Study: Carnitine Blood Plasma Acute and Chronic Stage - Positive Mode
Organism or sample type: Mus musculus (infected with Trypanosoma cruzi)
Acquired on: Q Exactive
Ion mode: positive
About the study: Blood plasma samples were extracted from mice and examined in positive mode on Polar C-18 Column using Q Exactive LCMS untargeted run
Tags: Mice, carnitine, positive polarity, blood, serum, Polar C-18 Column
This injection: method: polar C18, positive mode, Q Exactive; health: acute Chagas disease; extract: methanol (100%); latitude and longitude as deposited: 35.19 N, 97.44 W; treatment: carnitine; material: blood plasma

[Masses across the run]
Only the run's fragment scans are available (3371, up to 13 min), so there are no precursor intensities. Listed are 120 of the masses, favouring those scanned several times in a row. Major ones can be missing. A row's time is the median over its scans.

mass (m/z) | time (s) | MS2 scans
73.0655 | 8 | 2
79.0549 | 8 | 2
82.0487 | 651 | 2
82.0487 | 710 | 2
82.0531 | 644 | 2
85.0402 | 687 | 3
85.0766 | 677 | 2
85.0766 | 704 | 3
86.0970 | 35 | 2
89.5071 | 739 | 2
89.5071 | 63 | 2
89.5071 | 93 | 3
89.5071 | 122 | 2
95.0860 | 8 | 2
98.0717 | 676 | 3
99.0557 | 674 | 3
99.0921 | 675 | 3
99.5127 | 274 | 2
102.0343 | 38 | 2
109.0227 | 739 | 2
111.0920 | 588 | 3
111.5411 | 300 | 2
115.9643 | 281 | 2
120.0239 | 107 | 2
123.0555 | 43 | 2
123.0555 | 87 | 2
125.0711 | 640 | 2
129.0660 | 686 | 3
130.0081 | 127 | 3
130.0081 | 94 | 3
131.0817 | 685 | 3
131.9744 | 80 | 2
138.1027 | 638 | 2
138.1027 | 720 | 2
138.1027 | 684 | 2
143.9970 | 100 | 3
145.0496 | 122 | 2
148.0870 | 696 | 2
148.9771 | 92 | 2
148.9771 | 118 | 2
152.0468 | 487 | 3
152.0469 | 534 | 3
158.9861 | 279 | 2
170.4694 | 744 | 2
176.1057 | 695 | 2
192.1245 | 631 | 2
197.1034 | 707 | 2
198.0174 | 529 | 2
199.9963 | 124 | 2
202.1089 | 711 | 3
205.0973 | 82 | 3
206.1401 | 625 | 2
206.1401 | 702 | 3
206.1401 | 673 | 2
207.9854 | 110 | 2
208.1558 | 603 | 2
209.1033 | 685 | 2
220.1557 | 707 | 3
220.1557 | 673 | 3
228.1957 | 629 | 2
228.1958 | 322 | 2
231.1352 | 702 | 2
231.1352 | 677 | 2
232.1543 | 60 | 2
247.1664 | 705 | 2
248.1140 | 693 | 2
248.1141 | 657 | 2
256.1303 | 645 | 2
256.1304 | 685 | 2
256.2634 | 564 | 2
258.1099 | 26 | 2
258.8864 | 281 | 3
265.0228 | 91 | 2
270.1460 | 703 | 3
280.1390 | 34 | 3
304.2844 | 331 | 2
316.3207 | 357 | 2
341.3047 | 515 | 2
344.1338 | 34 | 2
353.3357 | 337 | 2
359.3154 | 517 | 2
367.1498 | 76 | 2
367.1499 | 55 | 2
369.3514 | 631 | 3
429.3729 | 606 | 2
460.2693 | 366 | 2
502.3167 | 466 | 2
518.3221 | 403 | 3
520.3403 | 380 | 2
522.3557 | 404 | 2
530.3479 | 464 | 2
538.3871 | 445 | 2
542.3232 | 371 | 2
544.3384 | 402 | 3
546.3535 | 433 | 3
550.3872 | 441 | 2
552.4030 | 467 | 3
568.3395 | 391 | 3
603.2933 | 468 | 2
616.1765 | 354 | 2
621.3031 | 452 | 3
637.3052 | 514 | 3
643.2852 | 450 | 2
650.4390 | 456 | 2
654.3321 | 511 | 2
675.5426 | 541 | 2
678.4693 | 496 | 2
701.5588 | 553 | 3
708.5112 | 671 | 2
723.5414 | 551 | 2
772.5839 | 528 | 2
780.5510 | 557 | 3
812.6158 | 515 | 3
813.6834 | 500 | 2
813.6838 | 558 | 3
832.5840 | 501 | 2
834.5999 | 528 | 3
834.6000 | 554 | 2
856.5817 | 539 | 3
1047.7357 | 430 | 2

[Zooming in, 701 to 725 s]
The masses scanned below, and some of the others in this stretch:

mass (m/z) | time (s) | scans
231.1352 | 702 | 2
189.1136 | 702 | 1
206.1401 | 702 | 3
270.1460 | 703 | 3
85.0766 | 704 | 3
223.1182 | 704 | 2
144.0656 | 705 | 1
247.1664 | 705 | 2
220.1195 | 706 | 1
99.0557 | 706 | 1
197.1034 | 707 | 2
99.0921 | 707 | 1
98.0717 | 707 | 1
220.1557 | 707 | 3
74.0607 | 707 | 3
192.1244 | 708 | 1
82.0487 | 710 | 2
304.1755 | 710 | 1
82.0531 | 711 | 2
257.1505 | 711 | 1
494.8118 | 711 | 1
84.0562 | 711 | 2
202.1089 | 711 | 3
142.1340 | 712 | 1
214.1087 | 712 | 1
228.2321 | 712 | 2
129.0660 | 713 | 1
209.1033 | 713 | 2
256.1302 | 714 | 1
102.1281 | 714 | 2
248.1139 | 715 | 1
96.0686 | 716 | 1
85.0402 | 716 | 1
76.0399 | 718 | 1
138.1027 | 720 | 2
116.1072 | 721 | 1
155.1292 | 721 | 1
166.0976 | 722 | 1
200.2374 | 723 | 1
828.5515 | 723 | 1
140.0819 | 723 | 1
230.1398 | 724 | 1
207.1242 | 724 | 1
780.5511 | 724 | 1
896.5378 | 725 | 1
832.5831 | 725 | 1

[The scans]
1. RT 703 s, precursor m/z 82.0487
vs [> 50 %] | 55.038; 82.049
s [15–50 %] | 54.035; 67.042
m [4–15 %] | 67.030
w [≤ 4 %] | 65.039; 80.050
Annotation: Mass differences fit HCN to 55.038.

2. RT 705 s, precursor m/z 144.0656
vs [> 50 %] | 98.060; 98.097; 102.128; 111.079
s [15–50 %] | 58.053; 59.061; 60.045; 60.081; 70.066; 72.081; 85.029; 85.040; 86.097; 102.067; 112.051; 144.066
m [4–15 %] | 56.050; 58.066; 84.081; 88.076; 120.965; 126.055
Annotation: Ion formula probably C6H10NO3+.

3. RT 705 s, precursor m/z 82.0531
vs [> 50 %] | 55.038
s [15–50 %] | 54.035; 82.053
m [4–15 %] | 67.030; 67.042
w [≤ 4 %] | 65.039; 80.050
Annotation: Small ions: 67.030 C3H3N2+, 54.035 C3H4N+.

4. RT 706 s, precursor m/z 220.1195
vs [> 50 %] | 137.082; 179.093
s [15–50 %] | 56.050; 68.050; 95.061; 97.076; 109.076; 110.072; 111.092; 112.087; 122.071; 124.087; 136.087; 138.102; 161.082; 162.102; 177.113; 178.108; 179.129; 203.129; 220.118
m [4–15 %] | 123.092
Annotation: Ion formula probably C10H14N5O+.
Peaks:
- 220.118: C10H14N5O+ (precursor)
- 179.093: C8H11N4O+
- 178.108: C8H12N5+
- 161.082: C8H9N4+
- 138.102: C7H12N3+
- 137.082: C6H9N4+
- 136.087: C7H10N3+
- 124.087: C6H10N3+
- 123.092: C7H11N2+
- 122.071: C6H8N3+
- 112.087: C5H10N3+
- 111.092: C6H11N2+
- 110.072: C5H8N3+
- 109.076: C6H9N2+
- 97.076: C5H9N2+
- 95.061: C5H7N2+
- 68.050: C4H6N+
- 56.050: C3H6N+

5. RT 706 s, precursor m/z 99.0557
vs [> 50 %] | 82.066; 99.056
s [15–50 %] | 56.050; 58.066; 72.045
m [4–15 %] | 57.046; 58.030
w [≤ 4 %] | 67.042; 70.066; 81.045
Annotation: Ion C4H7N2O+, likely [M+H]+ of C4H6N2O; structure open.

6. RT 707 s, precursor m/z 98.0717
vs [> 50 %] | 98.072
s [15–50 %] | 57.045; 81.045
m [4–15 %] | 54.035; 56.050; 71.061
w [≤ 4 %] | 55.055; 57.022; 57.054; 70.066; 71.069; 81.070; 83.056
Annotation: Mass differences fit NH3 to 81.045, HCN to 71.061. Tentative formulas, best first: C4H8N3+, score 0.90. If right, neutral C4H7N3, [M+H]+. Under C4H8N3+: assigned ions: 81.045 C4H5N2+, 71.061 C3H7N2+, 57.045 C2H5N2+, 56.050 C3H6N+, 54.035 C3H4N+.

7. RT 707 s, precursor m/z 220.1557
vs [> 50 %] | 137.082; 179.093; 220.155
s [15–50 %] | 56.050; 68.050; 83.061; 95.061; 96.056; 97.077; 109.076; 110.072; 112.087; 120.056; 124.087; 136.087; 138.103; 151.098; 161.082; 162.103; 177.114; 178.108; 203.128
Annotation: Ion formula probably C11H18N5+.
Peaks:
- 220.155: C11H18N5+ (precursor)
- 178.108: C8H12N5+
- 162.103: C9H12N3+
- 161.082: C8H9N4+
- 151.098: C7H11N4+
- 138.103: C7H12N3+
- 137.082: C6H9N4+
- 136.087: C7H10N3+
- 124.087: C6H10N3+
- 120.056: C6H6N3+
- 112.087: C5H10N3+
- 110.072: C5H8N3+
- 109.076: C6H9N2+
- 97.077: C5H9N2+
- 96.056: C4H6N3+
- 95.061: C5H7N2+
- 83.061: C4H7N2+
- 68.050: C4H6N+
- 56.050: C3H6N+

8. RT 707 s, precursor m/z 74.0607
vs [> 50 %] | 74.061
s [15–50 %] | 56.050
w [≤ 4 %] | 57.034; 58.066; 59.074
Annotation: Ion formula C3H8NO+; adduct and structure open.
Peaks:
- 74.061: C3H8NO+ (precursor)
- 57.034: C3H5O+
- 56.050: C3H6N+
Possible structures for C3H7NO [M+H]+ (probability):
- N-Methylacetamide, CNC(C)=O (17%)
- Acetone oxime, CC(C)=NO (7%)
- 3-methylaziridin-2-ol, CC1NC1O (4%)
- Oxazolidine, C1COCN1 (3%)
- other (69%)

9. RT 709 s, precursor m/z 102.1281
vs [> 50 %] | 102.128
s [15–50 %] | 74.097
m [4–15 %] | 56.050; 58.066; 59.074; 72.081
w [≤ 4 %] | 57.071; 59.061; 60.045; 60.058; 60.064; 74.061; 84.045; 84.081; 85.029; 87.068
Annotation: [M+H]+ of C6H15N; best candidate, uncertain: Triethylamine, CCN(CC)CC. Likely class: Organonitrogen compounds.
Peaks:
- 102.128: C6H16N+ (precursor)
- 74.097: C4H12N+
- 72.081: C4H10N+
- 58.066: C3H8N+
- 57.071: C4H9+
Possible structures for C6H15N [M+H]+ (probability):
- Triethylamine, CCN(CC)CC (58%)
- N,N-dimethylbutylamine, CCCCN(C)C (4%)
- hexylamine, CCCCCCN (3%)
- other (35%)

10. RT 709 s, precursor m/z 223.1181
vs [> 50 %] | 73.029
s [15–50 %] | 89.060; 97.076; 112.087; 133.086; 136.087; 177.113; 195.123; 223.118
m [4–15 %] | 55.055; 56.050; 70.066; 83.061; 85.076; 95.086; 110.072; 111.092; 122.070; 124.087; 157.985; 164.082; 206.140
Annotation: Likely 2-[2-[2-(2-hydroxyethoxy)ethoxy]ethoxy]ethyl formate, O=COCCOCCOCCOCCO (C9H18O6, [M+H]+).
Peaks:
- 223.118: C9H19O6+ (precursor)
- 195.123: C8H19O5+
- 177.113: C8H17O4+
- 133.086: C6H13O3+ (piece *CCOCCOCCO)
- 95.086: C7H11+
- 89.060: C4H9O2+ (piece *CCOCCO)
- 73.029: C3H5O2+
- 55.055: C4H7+
Possible structures for C9H18O6 [M+H]+ (probability):
- 2-[2-[2-(2-hydroxyethoxy)ethoxy]ethoxy]ethyl formate, O=COCCOCCOCCOCCO (74%)
- other (26%)

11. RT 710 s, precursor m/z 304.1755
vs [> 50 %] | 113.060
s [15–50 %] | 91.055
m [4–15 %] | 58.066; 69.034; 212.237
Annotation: Likely C=C(C)C(=O)OCCOCCOCCOC(=O)C(=C)C (C14H22O6, [M+NH4]+). Likely class: Carboxylic acids and derivatives.
Peaks:
- 113.060: C6H9O2+ (piece *CCOC(=O)C(=C)C)
- 91.055: C7H7+
- 69.034: C4H5O+ (piece *C(=O)C(=C)C)
Possible structures for C14H22O6 [M+NH4]+ (probability):
- C=C(C)C(=O)OCCOCCOCCOC(=O)C(=C)C (75%)
- other (25%)

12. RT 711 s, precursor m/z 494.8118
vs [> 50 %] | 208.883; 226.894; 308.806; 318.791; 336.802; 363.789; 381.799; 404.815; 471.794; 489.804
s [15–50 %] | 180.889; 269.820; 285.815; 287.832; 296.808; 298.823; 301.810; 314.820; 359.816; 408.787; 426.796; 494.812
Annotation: Likely inorganic or metal-containing ion.

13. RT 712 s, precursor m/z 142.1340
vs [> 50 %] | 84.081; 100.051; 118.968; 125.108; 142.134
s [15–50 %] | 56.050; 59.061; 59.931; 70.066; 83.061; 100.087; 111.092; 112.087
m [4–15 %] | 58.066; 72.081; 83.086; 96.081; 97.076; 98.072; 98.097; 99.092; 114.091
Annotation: Ion formula C7H16N3+; adduct and structure open.
Peaks:
- 142.134: C7H16N3+ (precursor)
- 125.108: C7H13N2+
- 112.087: C5H10N3+
- 111.092: C6H11N2+
- 100.087: C4H10N3+
- 99.092: C5H11N2+
- 98.097: C6H12N+
- 98.072: C4H8N3+
- 97.076: C5H9N2+
- 96.081: C6H10N+
- 84.081: C5H10N+
- 83.086: C6H11+
- 83.061: C4H7N2+
- 72.081: C4H10N+
- 70.066: C4H8N+
- 59.061: C2H7N2+
- 58.066: C3H8N+
- 56.050: C3H6N+

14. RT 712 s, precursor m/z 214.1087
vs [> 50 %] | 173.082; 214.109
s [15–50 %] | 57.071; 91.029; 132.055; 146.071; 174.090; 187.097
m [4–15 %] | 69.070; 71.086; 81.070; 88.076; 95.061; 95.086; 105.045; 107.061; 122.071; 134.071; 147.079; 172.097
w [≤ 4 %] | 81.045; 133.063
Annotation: Ion formula probably C11H12N5+.
Peaks:
- 214.109: C11H12N5+ (precursor)
- 174.090: C9H10N4+•
- 173.082: C9H9N4+
- 147.079: C8H9N3+•
- 146.071: C8H8N3+
- 134.071: C7H8N3+
- 132.055: C7H6N3+
- 122.071: C6H8N3+
- 107.061: C6H7N2+
- 105.045: C6H5N2+
- 95.061: C5H7N2+
- 91.029: C5H3N2+
- 81.070: C6H9+
- 81.045: C4H5N2+
- 69.070: C5H9+

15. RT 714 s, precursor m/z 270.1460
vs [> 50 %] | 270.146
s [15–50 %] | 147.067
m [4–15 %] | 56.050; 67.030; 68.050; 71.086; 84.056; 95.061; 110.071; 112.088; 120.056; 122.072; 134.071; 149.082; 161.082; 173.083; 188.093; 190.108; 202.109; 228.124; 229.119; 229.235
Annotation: Small ions: 173.083 C9H9N4+, 147.067 C7H7N4+, 134.071 C7H8N3+, 120.056 C6H6N3+, 110.071 C5H8N3+, 95.061 C5H7N2+, 84.056 C3H6N3+, 71.086 C5H11+, 68.050 C4H6N+, 67.030 C3H3N2+, 56.050 C3H6N+. Commonly read as 110.071 (histidine immonium), though other structures fit. Tentative formulas, best first: C13H16N7+, score 0.19.

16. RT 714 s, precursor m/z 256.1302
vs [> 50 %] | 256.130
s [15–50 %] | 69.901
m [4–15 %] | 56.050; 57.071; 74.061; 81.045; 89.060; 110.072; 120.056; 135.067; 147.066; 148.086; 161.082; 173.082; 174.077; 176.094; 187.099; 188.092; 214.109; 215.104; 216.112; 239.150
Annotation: Ion formula probably C12H14N7+. This scan alone may not settle the call.
Peaks:
- 256.130: C12H14N7+ (precursor)
- 216.112: C10H12N6+•
- 215.104: C10H11N6+
- 214.109: C11H12N5+
- 187.099: C10H11N4+
- 176.094: C8H10N5+
- 174.077: C8H8N5+
- 173.082: C9H9N4+
- 161.082: C8H9N4+
- 147.066: C7H7N4+
- 135.067: C6H7N4+
- 120.056: C6H6N3+
- 110.072: C5H8N3+
- 81.045: C4H5N2+
- 57.071: C4H9+
- 56.050: C3H6N+

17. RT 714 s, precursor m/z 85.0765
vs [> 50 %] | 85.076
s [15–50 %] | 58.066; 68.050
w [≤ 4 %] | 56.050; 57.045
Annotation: Ion C4H9N2+, likely [M+H]+ of C4H8N2; structure open.
Peaks:
- 85.076: C4H9N2+ (precursor)
- 68.050: C4H6N+
- 58.066: C3H8N+
- 57.045: C2H5N2+
- 56.050: C3H6N+
Possible structures for C4H8N2 [M+H]+ (probability):
- 4-aminobutanenitrile, N#CCCCN (11%)
- 2-methylpropane-1,3-diimine, CC(C=N)C=N (4%)
- other (85%)

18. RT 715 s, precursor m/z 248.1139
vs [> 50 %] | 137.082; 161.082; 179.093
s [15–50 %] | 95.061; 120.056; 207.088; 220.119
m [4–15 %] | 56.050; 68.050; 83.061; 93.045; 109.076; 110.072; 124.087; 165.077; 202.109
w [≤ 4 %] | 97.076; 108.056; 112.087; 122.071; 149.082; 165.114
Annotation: Ion formula probably C11H14N5O2+.
Peaks:
- 207.088: C9H11N4O2+
- 202.109: C10H12N5+
- 179.093: C8H11N4O+
- 165.077: C7H9N4O+
- 161.082: C8H9N4+
- 137.082: C6H9N4+
- 124.087: C6H10N3+
- 120.056: C6H6N3+
- 110.072: C5H8N3+
- 109.076: C6H9N2+
- 95.061: C5H7N2+
- 93.045: C5H5N2+
- 83.061: C4H7N2+
- 68.050: C4H6N+
- 56.050: C3H6N+

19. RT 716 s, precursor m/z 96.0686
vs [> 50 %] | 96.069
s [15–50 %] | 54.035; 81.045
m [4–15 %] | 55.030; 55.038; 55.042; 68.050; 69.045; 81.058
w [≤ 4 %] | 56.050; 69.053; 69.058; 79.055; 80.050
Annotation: Small ions: 81.045 C4H5N2+, 80.050 C5H6N+, 69.045 C3H5N2+, 68.050 C4H6N+, 56.050 C3H6N+, 55.030 C2H3N2+, 54.035 C3H4N+.

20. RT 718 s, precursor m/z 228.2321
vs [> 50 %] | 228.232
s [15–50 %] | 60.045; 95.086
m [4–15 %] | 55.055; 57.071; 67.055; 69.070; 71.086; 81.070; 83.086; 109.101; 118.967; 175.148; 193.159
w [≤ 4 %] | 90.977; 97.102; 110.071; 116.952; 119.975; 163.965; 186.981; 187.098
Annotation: Ion C14H30NO+, likely [M+H]+ of C14H29NO; structure open.
Peaks:
- 228.232: C14H30NO+ (precursor)
- 109.101: C8H13+
- 97.102: C7H13+
- 95.086: C7H11+
- 83.086: C6H11+
- 81.070: C6H9+
- 71.086: C5H11+
- 69.070: C5H9+
- 67.055: C5H7+
- 60.045: C2H6NO+
- 57.071: C4H9+
- 55.055: C4H7+
Possible structures for C14H29NO [M+H]+ (probability):
- Tetradecanamide, CCCCCCCCCCCCCC(N)=O (15%)
- N-dodecylacetamide, CCCCCCCCCCCCNC(C)=O (7%)
- other (78%)

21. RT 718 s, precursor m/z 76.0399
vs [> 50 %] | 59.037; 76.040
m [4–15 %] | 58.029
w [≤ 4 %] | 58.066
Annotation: Ion formula probably C2H6NO2+.
Peaks:
- 76.040: C2H6NO2+ (precursor)
- 58.029: C2H4NO+
Possible structures for C2H5NO2 [M+H]+ (probability):
- N,N-dihydroxyethenamine, C=CN(O)O (11%)
- Glycine, NCC(=O)O (8%)
- Nitroethane, CC[N+](=O)[O-] (6%)
- 2-hydroxyacetamide, NC(=O)CO (5%)
- Acetohydroxamic acid, CC(=O)NO (4%)
- other (66%)

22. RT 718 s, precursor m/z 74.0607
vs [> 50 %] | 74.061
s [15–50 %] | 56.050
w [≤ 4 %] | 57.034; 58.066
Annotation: Ion formula C3H8NO+; adduct and structure open.
Peaks:
- 74.061: C3H8NO+ (precursor)
- 57.034: C3H5O+
- 56.050: C3H6N+
Possible structures for C3H7NO [M+H]+ (probability):
- N-Methylacetamide, CNC(C)=O (17%)
- Acetone oxime, CC(C)=NO (7%)
- 3-methylaziridin-2-ol, CC1NC1O (4%)
- Oxazolidine, C1COCN1 (3%)
- other (69%)

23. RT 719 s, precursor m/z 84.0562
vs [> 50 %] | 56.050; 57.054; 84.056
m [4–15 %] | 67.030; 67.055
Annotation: Small ions: 67.055 C5H7+, 67.030 C3H3N2+, 56.050 C3H6N+.

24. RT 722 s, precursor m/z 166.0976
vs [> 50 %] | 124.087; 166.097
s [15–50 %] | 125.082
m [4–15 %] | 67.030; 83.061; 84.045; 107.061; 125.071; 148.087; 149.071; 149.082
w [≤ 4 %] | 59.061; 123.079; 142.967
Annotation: Ion C8H12N3O+, likely [M+H]+ of C8H11N3O; structure open.
Peaks:
- 166.097: C8H12N3O+ (precursor)
- 149.071: C8H9N2O+
- 148.087: C8H10N3+
- 125.071: C6H9N2O+
- 124.087: C6H10N3+
- 107.061: C6H7N2+
- 84.045: C4H6NO+
- 83.061: C4H7N2+
- 67.030: C3H3N2+
Possible structures for C8H11N3O [M+H]+ (probability):
- N-(2,5-dimethylpyrimidin-4-yl)acetamide, CC(=O)Nc1nc(C)ncc1C (in silico) (9%)
- CC(=O)Nc1cnc(C)nc1C (in silico) (4%)
- CC(=O)Nc1nc(C)cnc1C (in silico) (4%)
- other (83%)

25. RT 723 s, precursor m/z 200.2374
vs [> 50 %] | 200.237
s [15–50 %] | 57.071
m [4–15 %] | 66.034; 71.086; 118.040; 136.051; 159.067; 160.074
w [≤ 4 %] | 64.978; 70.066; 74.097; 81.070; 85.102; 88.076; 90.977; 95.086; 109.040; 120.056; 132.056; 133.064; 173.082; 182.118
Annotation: Ion formula C13H30N+; adduct and structure open.

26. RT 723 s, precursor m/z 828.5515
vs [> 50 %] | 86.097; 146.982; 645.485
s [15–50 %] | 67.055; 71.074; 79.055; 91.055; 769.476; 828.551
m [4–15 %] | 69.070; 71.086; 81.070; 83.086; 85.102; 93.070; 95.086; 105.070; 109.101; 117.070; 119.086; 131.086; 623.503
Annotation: Ion C46H80NNaO8P+, likely [M+Na]+ of C46H80NO8P; structure open. Likely class: Glycerophospholipids.
Peaks:
- 828.551: C46H80NNaO8P+ (precursor)
- 146.982: C2H5NaO4P+
- 131.086: C10H11+
- 119.086: C9H11+
- 117.070: C9H9+
- 109.101: C8H13+
- 105.070: C8H9+
- 95.086: C7H11+
- 93.070: C7H9+
- 91.055: C7H7+
- 86.097: C5H12N+
- 85.102: C6H13+
- 83.086: C6H11+
- 81.070: C6H9+
- 79.055: C6H7+
- 71.086: C5H11+
- 69.070: C5H9+
- 67.055: C5H7+

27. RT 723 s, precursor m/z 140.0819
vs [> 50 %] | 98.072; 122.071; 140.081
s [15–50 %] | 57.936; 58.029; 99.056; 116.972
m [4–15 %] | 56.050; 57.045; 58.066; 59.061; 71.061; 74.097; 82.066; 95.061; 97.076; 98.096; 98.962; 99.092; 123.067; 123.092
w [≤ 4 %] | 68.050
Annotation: Ion C6H10N3O+, likely [M+H]+ of C6H9N3O; structure open.
Peaks:
- 140.081: C6H10N3O+ (precursor)
- 122.071: C6H8N3+
- 99.056: C4H7N2O+
- 98.072: C4H8N3+
- 97.076: C5H9N2+
- 95.061: C5H7N2+
- 82.066: C5H8N+
- 71.061: C3H7N2+
- 59.061: C2H7N2+
- 58.066: C3H8N+
- 58.029: C2H4NO+
- 57.045: C2H5N2+
- 56.050: C3H6N+

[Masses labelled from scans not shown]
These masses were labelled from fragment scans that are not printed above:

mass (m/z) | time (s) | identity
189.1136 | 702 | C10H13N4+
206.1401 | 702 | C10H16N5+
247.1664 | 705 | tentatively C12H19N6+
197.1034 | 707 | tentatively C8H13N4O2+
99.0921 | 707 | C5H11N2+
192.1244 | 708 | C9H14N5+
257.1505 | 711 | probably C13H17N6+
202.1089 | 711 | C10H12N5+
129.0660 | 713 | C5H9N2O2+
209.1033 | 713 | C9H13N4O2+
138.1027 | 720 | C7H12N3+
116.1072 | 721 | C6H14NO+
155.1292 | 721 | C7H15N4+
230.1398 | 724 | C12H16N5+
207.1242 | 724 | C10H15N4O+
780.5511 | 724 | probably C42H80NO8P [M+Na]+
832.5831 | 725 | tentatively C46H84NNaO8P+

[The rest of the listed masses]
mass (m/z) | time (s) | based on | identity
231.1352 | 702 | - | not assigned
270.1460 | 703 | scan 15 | not assigned
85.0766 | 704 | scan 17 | probably C4H8N2 [M+H]+
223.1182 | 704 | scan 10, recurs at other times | likely 2-[2-[2-(2-hydroxyethoxy)ethoxy]ethoxy]ethyl formate, C9H18O6 [M+H]+, usually a lab contaminant (perhaps background, or a peak's tail)
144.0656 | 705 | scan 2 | tentatively C6H10NO3+
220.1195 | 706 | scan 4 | tentatively C10H14N5O+
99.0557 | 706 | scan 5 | probably C4H6N2O [M+H]+
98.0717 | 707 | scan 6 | not assigned
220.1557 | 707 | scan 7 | tentatively C11H18N5+
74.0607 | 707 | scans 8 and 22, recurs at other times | C3H8NO+ (perhaps background, or a peak's tail)
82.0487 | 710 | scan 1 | not assigned
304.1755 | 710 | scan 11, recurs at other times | likely C=C(C)C(=O)OCCOCCOCCOC(=O)C(=C)C, C14H22O6 [M+NH4]+, usually a lab contaminant (perhaps background, or a peak's tail)
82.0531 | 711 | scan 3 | not assigned
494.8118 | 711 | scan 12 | probably an inorganic or metal-containing ion
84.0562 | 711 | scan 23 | not assigned
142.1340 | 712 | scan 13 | C7H16N3+
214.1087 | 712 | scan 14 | tentatively C11H12N5+
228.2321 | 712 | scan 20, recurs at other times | probably C14H29NO [M+H]+ (perhaps background, or a peak's tail)
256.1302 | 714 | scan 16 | tentatively C12H14N7+
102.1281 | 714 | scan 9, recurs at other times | tentatively Triethylamine, C6H15N [M+H]+, usually a lab contaminant (perhaps background, or a peak's tail)
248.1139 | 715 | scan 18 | tentatively C11H14N5O2+
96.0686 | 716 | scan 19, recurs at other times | not assigned (perhaps background, or a peak's tail)
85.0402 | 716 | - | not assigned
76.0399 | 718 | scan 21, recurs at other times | tentatively C2H6NO2+ (perhaps background, or a peak's tail)
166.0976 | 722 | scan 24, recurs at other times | probably C8H11N3O [M+H]+ (perhaps background, or a peak's tail)
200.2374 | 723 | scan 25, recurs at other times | probably C13H30N+ (perhaps background, or a peak's tail)
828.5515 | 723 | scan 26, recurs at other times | probably C46H80NO8P [M+Na]+ (perhaps background, or a peak's tail)
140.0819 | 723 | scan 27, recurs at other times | probably C6H9N3O [M+H]+ (perhaps background, or a peak's tail)
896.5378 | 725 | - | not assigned